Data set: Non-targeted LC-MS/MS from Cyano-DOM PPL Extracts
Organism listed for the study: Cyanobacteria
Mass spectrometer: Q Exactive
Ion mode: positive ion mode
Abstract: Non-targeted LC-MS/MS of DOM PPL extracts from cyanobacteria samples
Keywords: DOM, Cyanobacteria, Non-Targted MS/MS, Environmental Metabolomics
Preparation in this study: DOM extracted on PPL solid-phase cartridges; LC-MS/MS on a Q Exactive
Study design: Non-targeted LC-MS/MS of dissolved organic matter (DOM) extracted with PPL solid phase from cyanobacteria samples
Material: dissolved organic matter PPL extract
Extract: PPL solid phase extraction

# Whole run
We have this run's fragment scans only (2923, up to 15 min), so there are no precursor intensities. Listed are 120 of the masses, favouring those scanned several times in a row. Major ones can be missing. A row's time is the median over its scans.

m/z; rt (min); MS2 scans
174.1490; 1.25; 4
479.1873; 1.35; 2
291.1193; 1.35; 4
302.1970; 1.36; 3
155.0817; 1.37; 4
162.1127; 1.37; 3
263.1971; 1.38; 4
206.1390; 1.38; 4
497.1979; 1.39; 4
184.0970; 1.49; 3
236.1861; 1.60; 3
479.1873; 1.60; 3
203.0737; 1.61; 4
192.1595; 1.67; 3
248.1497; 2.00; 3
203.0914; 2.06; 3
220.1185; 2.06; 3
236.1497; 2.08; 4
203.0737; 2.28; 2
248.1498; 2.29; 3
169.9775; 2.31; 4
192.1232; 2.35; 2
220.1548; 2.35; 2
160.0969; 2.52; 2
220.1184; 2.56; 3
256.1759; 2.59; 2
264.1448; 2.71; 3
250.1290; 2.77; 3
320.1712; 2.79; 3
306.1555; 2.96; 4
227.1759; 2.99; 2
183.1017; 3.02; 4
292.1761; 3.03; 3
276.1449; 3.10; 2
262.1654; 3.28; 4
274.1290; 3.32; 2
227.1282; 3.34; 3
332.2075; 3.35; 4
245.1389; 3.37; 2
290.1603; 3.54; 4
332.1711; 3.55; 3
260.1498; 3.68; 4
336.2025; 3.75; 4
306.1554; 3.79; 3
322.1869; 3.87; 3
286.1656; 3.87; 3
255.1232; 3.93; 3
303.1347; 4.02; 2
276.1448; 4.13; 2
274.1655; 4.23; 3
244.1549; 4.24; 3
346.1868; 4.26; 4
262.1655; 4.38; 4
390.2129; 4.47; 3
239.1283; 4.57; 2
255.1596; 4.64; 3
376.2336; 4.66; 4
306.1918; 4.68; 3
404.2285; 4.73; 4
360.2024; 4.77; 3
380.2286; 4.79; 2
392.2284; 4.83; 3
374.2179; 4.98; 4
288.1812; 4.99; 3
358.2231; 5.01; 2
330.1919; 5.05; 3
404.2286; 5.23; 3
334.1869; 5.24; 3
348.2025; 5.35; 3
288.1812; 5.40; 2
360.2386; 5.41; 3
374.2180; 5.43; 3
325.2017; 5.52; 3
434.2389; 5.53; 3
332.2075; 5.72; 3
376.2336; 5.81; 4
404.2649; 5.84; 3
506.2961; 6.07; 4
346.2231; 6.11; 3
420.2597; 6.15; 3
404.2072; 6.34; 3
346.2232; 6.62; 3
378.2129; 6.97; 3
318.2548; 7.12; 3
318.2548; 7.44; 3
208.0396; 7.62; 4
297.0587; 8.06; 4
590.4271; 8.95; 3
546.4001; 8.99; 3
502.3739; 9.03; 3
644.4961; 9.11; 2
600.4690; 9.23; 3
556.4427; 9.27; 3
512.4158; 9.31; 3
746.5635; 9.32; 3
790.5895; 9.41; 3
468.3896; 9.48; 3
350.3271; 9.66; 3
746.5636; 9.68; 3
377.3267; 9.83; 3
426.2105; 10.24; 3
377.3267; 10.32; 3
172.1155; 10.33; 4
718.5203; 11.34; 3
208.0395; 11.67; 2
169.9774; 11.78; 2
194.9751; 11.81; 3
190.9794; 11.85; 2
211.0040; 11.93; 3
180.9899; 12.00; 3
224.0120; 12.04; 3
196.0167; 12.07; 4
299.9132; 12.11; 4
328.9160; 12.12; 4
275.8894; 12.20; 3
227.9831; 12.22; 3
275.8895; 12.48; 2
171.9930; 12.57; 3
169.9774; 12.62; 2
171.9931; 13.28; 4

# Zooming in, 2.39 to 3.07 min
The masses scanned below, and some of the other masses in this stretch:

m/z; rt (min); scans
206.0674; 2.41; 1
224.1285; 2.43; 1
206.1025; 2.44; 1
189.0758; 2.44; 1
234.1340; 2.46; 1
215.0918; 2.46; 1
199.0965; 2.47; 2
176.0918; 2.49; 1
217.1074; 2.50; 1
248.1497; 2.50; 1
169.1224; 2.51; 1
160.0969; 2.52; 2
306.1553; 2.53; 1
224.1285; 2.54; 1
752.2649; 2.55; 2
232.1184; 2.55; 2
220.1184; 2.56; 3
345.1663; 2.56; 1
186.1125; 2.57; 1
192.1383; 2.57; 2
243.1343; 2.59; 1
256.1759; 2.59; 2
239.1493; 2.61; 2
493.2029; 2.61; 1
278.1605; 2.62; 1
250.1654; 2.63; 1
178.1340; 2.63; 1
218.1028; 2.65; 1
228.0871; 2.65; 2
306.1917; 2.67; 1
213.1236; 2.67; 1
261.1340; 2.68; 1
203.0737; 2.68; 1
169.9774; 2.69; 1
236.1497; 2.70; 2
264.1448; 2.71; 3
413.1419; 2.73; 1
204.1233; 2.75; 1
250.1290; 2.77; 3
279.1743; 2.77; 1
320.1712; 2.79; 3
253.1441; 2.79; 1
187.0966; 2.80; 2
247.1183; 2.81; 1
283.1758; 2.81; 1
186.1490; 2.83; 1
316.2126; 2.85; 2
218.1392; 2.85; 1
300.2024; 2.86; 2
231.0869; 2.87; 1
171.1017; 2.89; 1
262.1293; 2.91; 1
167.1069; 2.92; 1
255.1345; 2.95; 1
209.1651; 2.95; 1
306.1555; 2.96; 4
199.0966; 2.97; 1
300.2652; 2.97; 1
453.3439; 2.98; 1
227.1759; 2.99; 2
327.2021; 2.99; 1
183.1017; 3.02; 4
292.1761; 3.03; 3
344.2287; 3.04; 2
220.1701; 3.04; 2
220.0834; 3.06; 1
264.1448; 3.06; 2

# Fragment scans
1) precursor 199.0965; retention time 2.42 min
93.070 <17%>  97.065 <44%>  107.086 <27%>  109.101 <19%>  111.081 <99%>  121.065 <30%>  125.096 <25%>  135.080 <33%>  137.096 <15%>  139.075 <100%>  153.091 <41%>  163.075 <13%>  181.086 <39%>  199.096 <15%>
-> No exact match. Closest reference: Hydroxyphenyllactic acid, O=C(O)C(O)Cc1ccc(O)cc1 ([M+H]+ 183.0652), shifted by +16.0313 (+CH4). 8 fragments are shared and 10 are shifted. That gives C10H14O4 ([M+H]+). Treat the relationship as a lead only.
Assigned peaks:
m/z 93.070 C7H9+
m/z 97.065 C6H9O+
m/z 107.086 C8H11+ loss of C2H4O4
m/z 109.101 C8H13+ loss of C2H2O4
m/z 111.081 C7H11O+ loss of C3H4O3
m/z 121.065 C8H9O+ loss of C2H6O3
m/z 125.096 C8H13O+ loss of C2H2O3
m/z 135.080 C9H11O+ loss of CH2O2 + H2O
m/z 137.096 C9H13O+ loss of CH2O3
m/z 139.075 C8H11O2+ loss of C2H4O2
m/z 153.091 C9H13O2+ loss of CH2O2
m/z 163.075 C10H11O2+ loss of 2 H2O
m/z 181.086 C10H13O3+ loss of H2O
m/z 199.096 precursor

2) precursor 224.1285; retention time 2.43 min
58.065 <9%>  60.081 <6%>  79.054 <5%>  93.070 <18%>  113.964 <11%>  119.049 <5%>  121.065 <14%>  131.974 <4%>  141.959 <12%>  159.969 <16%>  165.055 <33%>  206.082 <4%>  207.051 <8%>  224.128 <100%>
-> Composition C12H18NO3+; not identified further.
Assigned peaks:
m/z 58.065 C3H8N+
m/z 60.081 C3H10N+
m/z 79.054 C6H7+
m/z 93.070 C7H9+
m/z 119.049 C8H7O+
m/z 121.065 C8H9O+
m/z 165.055 C9H9O3+ loss of C3H9N
m/z 224.128 precursor

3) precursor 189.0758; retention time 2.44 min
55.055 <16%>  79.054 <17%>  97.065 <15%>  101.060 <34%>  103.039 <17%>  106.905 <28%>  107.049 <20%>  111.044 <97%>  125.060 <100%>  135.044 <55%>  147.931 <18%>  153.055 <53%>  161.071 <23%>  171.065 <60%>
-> Composition C8H13O5+; not identified further.
Assigned peaks:
m/z 55.055 C4H7+
m/z 79.054 C6H7+
m/z 97.065 C6H9O+ loss of C2H4O4
m/z 101.060 C5H9O2+ loss of C3H4O3
m/z 103.039 C4H7O3+ loss of C4H6O2
m/z 107.049 C7H7O+
m/z 111.044 C6H7O2+ loss of C2H6O3
m/z 125.060 C7H9O2+ loss of CH2O2 + H2O
m/z 135.044 C8H7O2+ loss of 3 H2O
m/z 153.055 C8H9O3+ loss of 2 H2O
m/z 171.065 C8H11O4+ loss of H2O

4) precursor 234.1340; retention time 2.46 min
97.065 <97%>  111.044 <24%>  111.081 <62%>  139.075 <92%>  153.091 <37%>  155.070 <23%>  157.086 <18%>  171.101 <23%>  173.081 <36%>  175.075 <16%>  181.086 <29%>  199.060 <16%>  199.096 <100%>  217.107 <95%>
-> Ion C10H20NO5+, likely [M+NH4]+ of C10H16O5; structure open.
Assigned peaks:
m/z 97.065 C6H9O+
m/z 111.044 C6H7O2+
m/z 111.081 C7H11O+
m/z 139.075 C8H11O2+
m/z 153.091 C9H13O2+
m/z 155.070 C8H11O3+
m/z 157.086 C8H13O3+ loss of C2H7NO2
m/z 171.101 C9H15O3+ loss of CH5NO2
m/z 173.081 C8H13O4+ loss of C2H7NO
m/z 181.086 C10H13O3+ loss of 2 H2O + NH3
m/z 199.096 C10H15O4+ loss of H2O + NH3
m/z 217.107 C10H17O5+ loss of NH3

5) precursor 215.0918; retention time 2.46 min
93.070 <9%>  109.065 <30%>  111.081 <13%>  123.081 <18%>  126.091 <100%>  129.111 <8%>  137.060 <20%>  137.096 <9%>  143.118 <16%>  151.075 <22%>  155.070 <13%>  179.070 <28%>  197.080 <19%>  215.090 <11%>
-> Composition C10H15O5+; not identified further.
Assigned peaks:
m/z 93.070 C7H9+
m/z 109.065 C7H9O+
m/z 111.081 C7H11O+
m/z 137.060 C8H9O2+ loss of C2H6O3
m/z 137.096 C9H13O+ loss of CH2O4
m/z 151.075 C9H11O2+ loss of CH2O2 + H2O
m/z 155.070 C8H11O3+ loss of C2H4O2
m/z 179.070 C10H11O3+ loss of 2 H2O
m/z 197.080 C10H13O4+ loss of H2O
m/z 215.090 precursor

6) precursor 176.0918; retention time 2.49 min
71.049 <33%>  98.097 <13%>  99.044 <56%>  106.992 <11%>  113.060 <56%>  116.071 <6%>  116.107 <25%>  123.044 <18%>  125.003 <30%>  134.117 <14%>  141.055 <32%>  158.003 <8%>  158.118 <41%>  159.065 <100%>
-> Composition C7H14NO4+; not identified further.
Assigned peaks:
m/z 71.049 C4H7O+
m/z 99.044 C5H7O2+ loss of C2H7NO2
m/z 113.060 C6H9O2+ loss of CH5NO2
m/z 123.044 C7H7O2+ loss of 2 H2O + NH3
m/z 141.055 C7H9O3+ loss of H2O + NH3
m/z 159.065 C7H11O4+ loss of NH3

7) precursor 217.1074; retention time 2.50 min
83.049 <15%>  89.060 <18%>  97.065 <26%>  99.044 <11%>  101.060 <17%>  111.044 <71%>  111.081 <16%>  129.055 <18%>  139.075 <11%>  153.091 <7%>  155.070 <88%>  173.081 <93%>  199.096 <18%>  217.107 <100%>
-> Composition C10H17O5+; not identified further.
Assigned peaks:
m/z 83.049 C5H7O+
m/z 89.060 C4H9O2+
m/z 97.065 C6H9O+
m/z 99.044 C5H7O2+
m/z 101.060 C5H9O2+
m/z 111.044 C6H7O2+
m/z 111.081 C7H11O+
m/z 129.055 C6H9O3+ loss of C4H8O2
m/z 139.075 C8H11O2+ loss of C2H6O3
m/z 153.091 C9H13O2+ loss of CH2O2 + H2O
m/z 155.070 C8H11O3+ loss of C2H6O2
m/z 173.081 C8H13O4+ loss of C2H4O
m/z 199.096 C10H15O4+ loss of H2O
m/z 217.107 precursor

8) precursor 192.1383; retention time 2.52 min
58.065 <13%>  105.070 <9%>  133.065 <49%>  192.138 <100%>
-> Composition C12H18NO+; not identified further.
Assigned peaks:
m/z 58.065 C3H8N+
m/z 105.070 C8H9+ loss of C4H9NO
m/z 133.065 C9H9O+ loss of C3H9N
m/z 192.138 precursor

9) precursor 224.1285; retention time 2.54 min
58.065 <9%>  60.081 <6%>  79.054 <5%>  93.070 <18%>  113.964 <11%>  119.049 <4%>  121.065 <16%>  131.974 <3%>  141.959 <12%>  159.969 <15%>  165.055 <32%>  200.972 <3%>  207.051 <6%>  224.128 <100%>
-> Composition C12H18NO3+; not identified further.
Assigned peaks:
m/z 58.065 C3H8N+
m/z 60.081 C3H10N+
m/z 79.054 C6H7+
m/z 93.070 C7H9+
m/z 119.049 C8H7O+
m/z 121.065 C8H9O+
m/z 165.055 C9H9O3+ loss of C3H9N
m/z 224.128 precursor

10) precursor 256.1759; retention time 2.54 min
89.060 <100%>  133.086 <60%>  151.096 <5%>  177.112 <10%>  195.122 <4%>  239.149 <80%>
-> [M+NH4]+ of C10H22O6: pentaethylene glycol, OCCOCCOCCOCCOCCO. Class: Organooxygen compounds.
Candidates for C10H22O6 [M+NH4]+, with the chance of each:
pentaethylene glycol, OCCOCCOCCOCCOCCO 0.91
something else 0.09
Assigned peaks:
m/z 89.060 C4H9O2+
m/z 133.086 C6H13O3+
m/z 151.096 C6H15O4+
m/z 177.112 C8H17O4+
m/z 195.122 C8H19O5+ loss of C2H7NO
m/z 239.149 C10H23O6+ loss of NH3

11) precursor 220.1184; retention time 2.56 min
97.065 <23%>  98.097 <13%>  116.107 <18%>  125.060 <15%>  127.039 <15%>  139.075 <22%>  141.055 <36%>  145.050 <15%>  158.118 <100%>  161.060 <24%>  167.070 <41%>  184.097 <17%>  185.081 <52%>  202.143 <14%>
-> Composition C9H18NO5+; not identified further.
Assigned peaks:
m/z 97.065 C6H9O+
m/z 125.060 C7H9O2+
m/z 127.039 C6H7O3+
m/z 139.075 C8H11O2+
m/z 141.055 C7H9O3+
m/z 145.050 C6H9O4+ loss of C3H9NO
m/z 158.118 C8H16NO2+ loss of CH2O3
m/z 167.070 C9H11O3+ loss of 2 H2O + NH3
m/z 184.097 C9H14NO3+ loss of 2 H2O
m/z 185.081 C9H13O4+ loss of H2O + NH3

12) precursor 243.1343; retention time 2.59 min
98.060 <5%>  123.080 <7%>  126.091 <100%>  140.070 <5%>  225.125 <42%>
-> Ion C11H19N2O4+, likely [M+H]+ of C11H18N2O4; structure open.
Candidates for C11H18N2O4 [M+H]+, with the chance of each:
4-oxo-4-[3-(2-oxopyrrolidin-1-yl)propylamino]butanoic acid, O=C(O)CCC(=O)NCCCN1CCCC1=O (in silico) 0.21
something else 0.79
Assigned peaks:
m/z 98.060 C5H8NO+
m/z 126.091 C7H12NO+
m/z 140.070 C7H10NO2+
m/z 225.125 C11H17N2O3+ loss of H2O

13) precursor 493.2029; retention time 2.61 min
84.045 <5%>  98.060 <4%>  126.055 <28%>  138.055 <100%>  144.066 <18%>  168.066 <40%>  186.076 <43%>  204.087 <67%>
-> Ion C20H33N2O12+, likely [M+H]+ of C20H32N2O12; structure open. Class: Organooxygen compounds.
Assigned peaks:
m/z 84.045 C4H6NO+
m/z 98.060 C5H8NO+
m/z 126.055 C6H8NO2+
m/z 138.055 C7H8NO2+
m/z 144.066 C6H10NO3+
m/z 168.066 C8H10NO3+
m/z 186.076 C8H12NO4+
m/z 204.087 C8H14NO5+

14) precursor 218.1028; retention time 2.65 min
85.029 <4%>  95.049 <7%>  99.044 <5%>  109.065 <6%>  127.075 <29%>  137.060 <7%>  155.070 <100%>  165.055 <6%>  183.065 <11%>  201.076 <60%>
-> Ion C9H16NO5+, likely [M+NH4]+ of C9H12O5; structure open.
Assigned peaks:
m/z 85.029 C4H5O2+
m/z 95.049 C6H7O+
m/z 99.044 C5H7O2+
m/z 109.065 C7H9O+
m/z 127.075 C7H11O2+ loss of C2H5NO3
m/z 137.060 C8H9O2+
m/z 155.070 C8H11O3+ loss of CH5NO2
m/z 165.055 C9H9O3+ loss of 2 H2O + NH3
m/z 183.065 C9H11O4+ loss of H2O + NH3
m/z 201.076 C9H13O5+ loss of NH3

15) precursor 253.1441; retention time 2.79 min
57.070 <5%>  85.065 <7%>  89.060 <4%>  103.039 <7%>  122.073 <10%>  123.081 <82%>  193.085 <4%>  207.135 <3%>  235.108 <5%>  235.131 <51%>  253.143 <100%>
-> Ion C14H21O4+, likely [M+H]+ of C14H20O4; structure open.
Assigned peaks:
m/z 57.070 C4H9+
m/z 85.065 C5H9O+
m/z 103.039 C4H7O3+
m/z 122.073 C8H10O+•
m/z 193.085 C11H13O3+ loss of C3H8O
m/z 253.143 precursor

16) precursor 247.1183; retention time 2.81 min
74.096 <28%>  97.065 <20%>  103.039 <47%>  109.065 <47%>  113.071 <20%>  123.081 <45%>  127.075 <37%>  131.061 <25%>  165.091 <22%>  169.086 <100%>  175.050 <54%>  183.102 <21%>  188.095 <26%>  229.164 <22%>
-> Ion C11H19O6+, likely [M+H]+ of C11H18O6; structure open.
Assigned peaks:
m/z 97.065 C6H9O+
m/z 103.039 C4H7O3+
m/z 109.065 C7H9O+
m/z 127.075 C7H11O2+
m/z 165.091 C10H13O2+
m/z 169.086 C9H13O3+ loss of C2H6O3
m/z 183.102 C10H15O3+ loss of CH2O2 + H2O

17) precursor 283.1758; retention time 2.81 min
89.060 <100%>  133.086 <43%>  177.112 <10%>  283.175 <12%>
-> Hexaethylene glycol, C12H26O7, [M+H]+, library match (level 2). SMILES OCCOCCOCCOCCOCCOCCO.
Assigned peaks:
m/z 89.060 C4H9O2+
m/z 133.086 C6H13O3+
m/z 177.112 C8H17O4+
m/z 283.175 precursor

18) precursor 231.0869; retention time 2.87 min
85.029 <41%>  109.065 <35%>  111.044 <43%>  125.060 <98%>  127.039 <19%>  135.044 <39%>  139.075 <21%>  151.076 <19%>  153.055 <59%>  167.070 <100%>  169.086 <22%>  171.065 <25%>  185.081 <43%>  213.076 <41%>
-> Composition C10H15O6+; not identified further.
Assigned peaks:
m/z 85.029 C4H5O2+
m/z 109.065 C7H9O+
m/z 111.044 C6H7O2+
m/z 125.060 C7H9O2+
m/z 127.039 C6H7O3+
m/z 135.044 C8H7O2+
m/z 139.075 C8H11O2+ loss of C2H4O4
m/z 151.076 C9H11O2+ loss of CH4O4
m/z 153.055 C8H9O3+ loss of C2H6O3
m/z 167.070 C9H11O3+ loss of CH2O2 + H2O
m/z 169.086 C9H13O3+ loss of CH2O3
m/z 171.065 C8H11O4+ loss of C2H4O2
m/z 185.081 C9H13O4+ loss of CH2O2
m/z 213.076 C10H13O5+ loss of H2O

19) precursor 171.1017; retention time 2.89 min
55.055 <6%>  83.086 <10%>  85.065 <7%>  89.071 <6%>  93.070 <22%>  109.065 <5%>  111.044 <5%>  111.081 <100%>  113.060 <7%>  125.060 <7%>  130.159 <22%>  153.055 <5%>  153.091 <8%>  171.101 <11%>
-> Composition C9H15O3+; not identified further.
Assigned peaks:
m/z 55.055 C4H7+
m/z 83.086 C6H11+ loss of C3H4O3
m/z 85.065 C5H9O+ loss of C4H6O2
m/z 93.070 C7H9+ loss of C2H6O3
m/z 109.065 C7H9O+ loss of C2H6O2
m/z 111.044 C6H7O2+ loss of C3H8O
m/z 111.081 C7H11O+ loss of C2H4O2
m/z 113.060 C6H9O2+ loss of C3H6O
m/z 125.060 C7H9O2+ loss of C2H6O
m/z 153.091 C9H13O2+ loss of H2O
m/z 171.101 precursor

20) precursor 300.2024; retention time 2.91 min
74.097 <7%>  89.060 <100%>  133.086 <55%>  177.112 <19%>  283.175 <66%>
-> Comes out with scan 17, and together they fit one molecule, C12H26O7, as [M+H]+ there and [M+NH4]+ here. [M+NH4]+ of C12H26O7: Hexaethylene glycol, OCCOCCOCCOCCOCCOCCO. Class: Organooxygen compounds.
Candidates for C12H26O7 [M+NH4]+, with the chance of each:
Hexaethylene glycol, OCCOCCOCCOCCOCCOCCO 0.94
something else 0.06
Assigned peaks:
m/z 89.060 C4H9O2+
m/z 133.086 C6H13O3+
m/z 283.175 C12H27O7+ loss of NH3

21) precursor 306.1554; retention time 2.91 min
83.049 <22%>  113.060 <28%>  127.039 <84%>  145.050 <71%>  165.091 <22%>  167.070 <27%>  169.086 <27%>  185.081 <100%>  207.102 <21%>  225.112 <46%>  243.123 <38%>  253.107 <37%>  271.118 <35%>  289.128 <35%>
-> Ion C13H24NO7+, likely [M+NH4]+ of C13H20O7; structure open.
Assigned peaks:
m/z 83.049 C5H7O+
m/z 113.060 C6H9O2+
m/z 127.039 C6H7O3+
m/z 145.050 C6H9O4+
m/z 165.091 C10H13O2+
m/z 167.070 C9H11O3+
m/z 169.086 C9H13O3+
m/z 185.081 C9H13O4+
m/z 207.102 C12H15O3+
m/z 225.112 C12H17O4+
m/z 243.123 C12H19O5+ loss of CH5NO2
m/z 253.107 C13H17O5+ loss of 2 H2O + NH3
m/z 271.118 C13H19O6+ loss of H2O + NH3
m/z 289.128 C13H21O7+ loss of NH3

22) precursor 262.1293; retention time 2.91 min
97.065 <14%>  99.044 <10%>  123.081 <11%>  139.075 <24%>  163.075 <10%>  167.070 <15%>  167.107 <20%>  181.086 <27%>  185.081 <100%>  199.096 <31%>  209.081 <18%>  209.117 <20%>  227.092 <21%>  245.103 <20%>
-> Composition C11H20NO6+; not identified further.
Assigned peaks:
m/z 97.065 C6H9O+
m/z 99.044 C5H7O2+
m/z 139.075 C8H11O2+
m/z 163.075 C10H11O2+
m/z 167.070 C9H11O3+
m/z 167.107 C10H15O2+ loss of CH5NO4
m/z 181.086 C10H13O3+
m/z 185.081 C9H13O4+ loss of C2H7NO2
m/z 199.096 C10H15O4+ loss of CH5NO2
m/z 209.081 C11H13O4+ loss of 2 H2O + NH3
m/z 227.092 C11H15O5+ loss of H2O + NH3
m/z 245.103 C11H17O6+ loss of NH3

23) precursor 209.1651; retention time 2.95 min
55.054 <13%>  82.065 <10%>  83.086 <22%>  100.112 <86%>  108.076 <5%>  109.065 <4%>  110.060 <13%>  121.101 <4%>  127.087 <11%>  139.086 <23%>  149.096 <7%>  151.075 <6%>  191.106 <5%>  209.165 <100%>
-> Composition C12H21N2O+; not identified further.
Assigned peaks:
m/z 55.054 C4H7+
m/z 82.065 C5H8N+
m/z 83.086 C6H11+
m/z 100.112 C6H14N+
m/z 109.065 C7H9O+
m/z 110.060 C6H8NO+ loss of C6H13N
m/z 121.101 C9H13+ loss of C3H8N2O
m/z 127.087 C6H11N2O+ loss of C6H10
m/z 139.086 C7H11N2O+ loss of C5H10
m/z 149.096 C10H13O+ loss of C2H8N2
m/z 209.165 precursor

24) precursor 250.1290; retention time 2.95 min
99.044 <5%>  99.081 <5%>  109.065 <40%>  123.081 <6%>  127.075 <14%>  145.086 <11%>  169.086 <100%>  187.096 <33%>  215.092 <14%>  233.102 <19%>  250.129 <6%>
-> Composition C10H20NO6+; not identified further.
Assigned peaks:
m/z 99.044 C5H7O2+
m/z 99.081 C6H11O+
m/z 109.065 C7H9O+
m/z 127.075 C7H11O2+
m/z 145.086 C7H13O3+
m/z 169.086 C9H13O3+
m/z 187.096 C9H15O4+ loss of CH5NO2
m/z 215.092 C10H15O5+ loss of H2O + NH3
m/z 233.102 C10H17O6+ loss of NH3
m/z 250.129 precursor

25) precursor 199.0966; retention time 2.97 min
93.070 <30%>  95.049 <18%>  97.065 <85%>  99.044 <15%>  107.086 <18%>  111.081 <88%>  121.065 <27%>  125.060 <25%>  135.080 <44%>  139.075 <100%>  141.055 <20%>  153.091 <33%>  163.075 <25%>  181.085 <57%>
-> Composition C10H15O4+; not identified further.
Assigned peaks:
m/z 93.070 C7H9+
m/z 95.049 C6H7O+
m/z 97.065 C6H9O+
m/z 99.044 C5H7O2+
m/z 107.086 C8H11+ loss of C2H4O4
m/z 111.081 C7H11O+ loss of C3H4O3
m/z 121.065 C8H9O+ loss of C2H6O3
m/z 125.060 C7H9O2+ loss of C3H6O2
m/z 135.080 C9H11O+ loss of CH2O2 + H2O
m/z 139.075 C8H11O2+ loss of C2H4O2
m/z 141.055 C7H9O3+ loss of C3H6O
m/z 153.091 C9H13O2+ loss of CH2O2
m/z 163.075 C10H11O2+ loss of 2 H2O
m/z 181.085 C10H13O3+ loss of H2O

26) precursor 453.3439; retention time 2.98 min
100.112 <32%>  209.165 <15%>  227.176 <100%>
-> Composition C24H45N4O4+; not identified further.
Assigned peaks:
m/z 100.112 C6H14N+
m/z 209.165 C12H21N2O+
m/z 227.176 C12H23N2O2+

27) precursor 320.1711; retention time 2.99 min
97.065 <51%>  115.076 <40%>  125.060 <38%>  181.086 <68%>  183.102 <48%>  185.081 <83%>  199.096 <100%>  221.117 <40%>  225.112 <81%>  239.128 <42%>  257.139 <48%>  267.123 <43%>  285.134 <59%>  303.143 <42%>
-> Composition C14H26NO7+; not identified further.
Assigned peaks:
m/z 97.065 C6H9O+
m/z 115.076 C6H11O2+
m/z 125.060 C7H9O2+
m/z 183.102 C10H15O3+
m/z 185.081 C9H13O4+
m/z 199.096 C10H15O4+
m/z 221.117 C13H17O3+
m/z 225.112 C12H17O4+
m/z 239.128 C13H19O4+
m/z 257.139 C13H21O5+ loss of CH5NO2
m/z 267.123 C14H19O5+ loss of 2 H2O + NH3
m/z 285.134 C14H21O6+ loss of H2O + NH3
m/z 303.143 C14H23O7+ loss of NH3

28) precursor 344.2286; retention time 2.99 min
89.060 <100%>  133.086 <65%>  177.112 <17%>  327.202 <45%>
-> [M+NH4]+ of C14H30O8: heptaethylene glycol, OCCOCCOCCOCCOCCOCCOCCO. Class: Organooxygen compounds.
Candidates for C14H30O8 [M+NH4]+, with the chance of each:
heptaethylene glycol, OCCOCCOCCOCCOCCOCCOCCO 0.96
something else 0.04
Assigned peaks:
m/z 89.060 C4H9O2+
m/z 133.086 C6H13O3+
m/z 177.112 C8H17O4+
m/z 327.202 C14H31O8+ loss of NH3

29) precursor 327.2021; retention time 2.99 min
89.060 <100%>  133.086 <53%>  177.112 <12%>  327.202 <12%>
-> Appears at about the same time as scan 28, and together they fit one molecule, C14H30O8, as [M+NH4]+ there and [M+H]+ here. The ion is then C14H31O8+.
Assigned peaks:
m/z 89.060 C4H9O2+
m/z 133.086 C6H13O3+
m/z 177.112 C8H17O4+
m/z 327.202 precursor

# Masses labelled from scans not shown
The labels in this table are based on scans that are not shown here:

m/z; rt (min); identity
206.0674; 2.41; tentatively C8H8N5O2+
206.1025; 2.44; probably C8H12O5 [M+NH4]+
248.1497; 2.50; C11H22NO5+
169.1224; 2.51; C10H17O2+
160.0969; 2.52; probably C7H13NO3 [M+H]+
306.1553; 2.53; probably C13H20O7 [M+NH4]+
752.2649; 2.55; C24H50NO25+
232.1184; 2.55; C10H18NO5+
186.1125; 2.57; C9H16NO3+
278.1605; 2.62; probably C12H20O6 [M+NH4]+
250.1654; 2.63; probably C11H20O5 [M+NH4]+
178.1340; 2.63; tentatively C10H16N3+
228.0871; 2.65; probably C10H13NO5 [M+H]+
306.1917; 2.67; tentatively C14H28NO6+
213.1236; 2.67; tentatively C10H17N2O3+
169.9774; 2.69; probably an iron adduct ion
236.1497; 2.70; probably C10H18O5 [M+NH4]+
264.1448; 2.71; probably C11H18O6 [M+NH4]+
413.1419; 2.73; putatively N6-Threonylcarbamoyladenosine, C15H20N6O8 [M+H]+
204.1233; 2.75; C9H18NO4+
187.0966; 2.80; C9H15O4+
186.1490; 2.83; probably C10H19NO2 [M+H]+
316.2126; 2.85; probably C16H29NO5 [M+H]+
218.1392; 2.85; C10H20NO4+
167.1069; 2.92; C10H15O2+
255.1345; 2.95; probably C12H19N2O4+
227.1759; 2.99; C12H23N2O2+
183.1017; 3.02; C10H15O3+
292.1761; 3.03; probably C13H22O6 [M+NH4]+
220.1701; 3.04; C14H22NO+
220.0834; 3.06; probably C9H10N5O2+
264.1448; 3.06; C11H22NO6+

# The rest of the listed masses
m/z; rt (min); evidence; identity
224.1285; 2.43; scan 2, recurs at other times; C12H18NO3+ (perhaps background, or a peak's tail)
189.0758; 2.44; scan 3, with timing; probably [M+H]+ of the molecule that gives 206.1025 (C8H12O5)
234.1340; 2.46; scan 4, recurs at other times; probably C10H16O5 [M+NH4]+ (perhaps background, or a peak's tail)
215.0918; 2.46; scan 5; C10H15O5+
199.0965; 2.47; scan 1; probably C10H14O4 [M+H]+
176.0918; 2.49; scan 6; C7H14NO4+
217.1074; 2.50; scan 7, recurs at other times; C10H17O5+ (perhaps background, or a peak's tail)
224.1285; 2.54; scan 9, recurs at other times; C12H18NO3+ (perhaps background, or a peak's tail)
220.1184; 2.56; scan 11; C9H18NO5+
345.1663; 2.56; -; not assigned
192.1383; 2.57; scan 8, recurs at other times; C12H18NO+ (perhaps background, or a peak's tail)
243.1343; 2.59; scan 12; probably C11H18N2O4 [M+H]+
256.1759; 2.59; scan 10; pentaethylene glycol, C10H22O6 [M+NH4]+, usually a lab contaminant
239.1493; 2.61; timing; probably [M+H]+ of the molecule that gives 256.1759 (pentaethylene glycol), usually a lab contaminant
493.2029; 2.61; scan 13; probably C20H32N2O12 [M+H]+
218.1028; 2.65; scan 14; probably C9H12O5 [M+NH4]+
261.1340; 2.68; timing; probably [M+H]+ of the molecule that gives 278.1605 (C12H20O6)
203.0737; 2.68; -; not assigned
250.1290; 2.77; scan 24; C10H20NO6+
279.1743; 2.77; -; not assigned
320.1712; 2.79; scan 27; C14H26NO7+
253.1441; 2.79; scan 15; probably C14H20O4 [M+H]+
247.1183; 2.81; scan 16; probably C11H18O6 [M+H]+
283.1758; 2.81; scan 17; putatively Hexaethylene glycol, C12H26O7 [M+H]+, usually a lab contaminant
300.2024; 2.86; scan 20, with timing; probably [M+NH4]+ of the molecule that gives 283.1758 (putatively Hexaethylene glycol), usually a lab contaminant
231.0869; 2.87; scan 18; C10H15O6+
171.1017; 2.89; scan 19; C9H15O3+
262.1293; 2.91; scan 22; C11H20NO6+
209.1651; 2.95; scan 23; C12H21N2O+
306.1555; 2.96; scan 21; probably C13H20O7 [M+NH4]+
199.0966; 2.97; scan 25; C10H15O4+
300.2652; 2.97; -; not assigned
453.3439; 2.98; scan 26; C24H45N4O4+
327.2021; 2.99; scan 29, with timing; probably [M+H]+ of the molecule that gives 344.2287 (heptaethylene glycol), usually a lab contaminant
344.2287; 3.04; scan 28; heptaethylene glycol, C14H30O8 [M+NH4]+, usually a lab contaminant

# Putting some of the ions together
- At 2.44 min, 2 masses probably come from one molecule, C8H12O5: 206.1025 [M+NH4]+ and 189.0758 [M+H]+.
- At 2.59 min, 2 masses probably come from one molecule, pentaethylene glycol (C10H22O6), usually a lab contaminant: 256.1759 [M+NH4]+ and 239.1493 [M+H]+.
- At 2.62 min, 2 masses probably come from one molecule, C12H20O6: 278.1605 [M+NH4]+ and 261.1340 [M+H]+.
- At 2.81 min, 2 masses probably come from one molecule, putatively Hexaethylene glycol (C12H26O7), usually a lab contaminant: 283.1758 [M+H]+ and 300.2024 [M+NH4]+.
- At 3.04 min, 2 masses probably come from one molecule, heptaethylene glycol (C14H30O8), usually a lab contaminant: 344.2287 [M+NH4]+ and 327.2021 [M+H]+.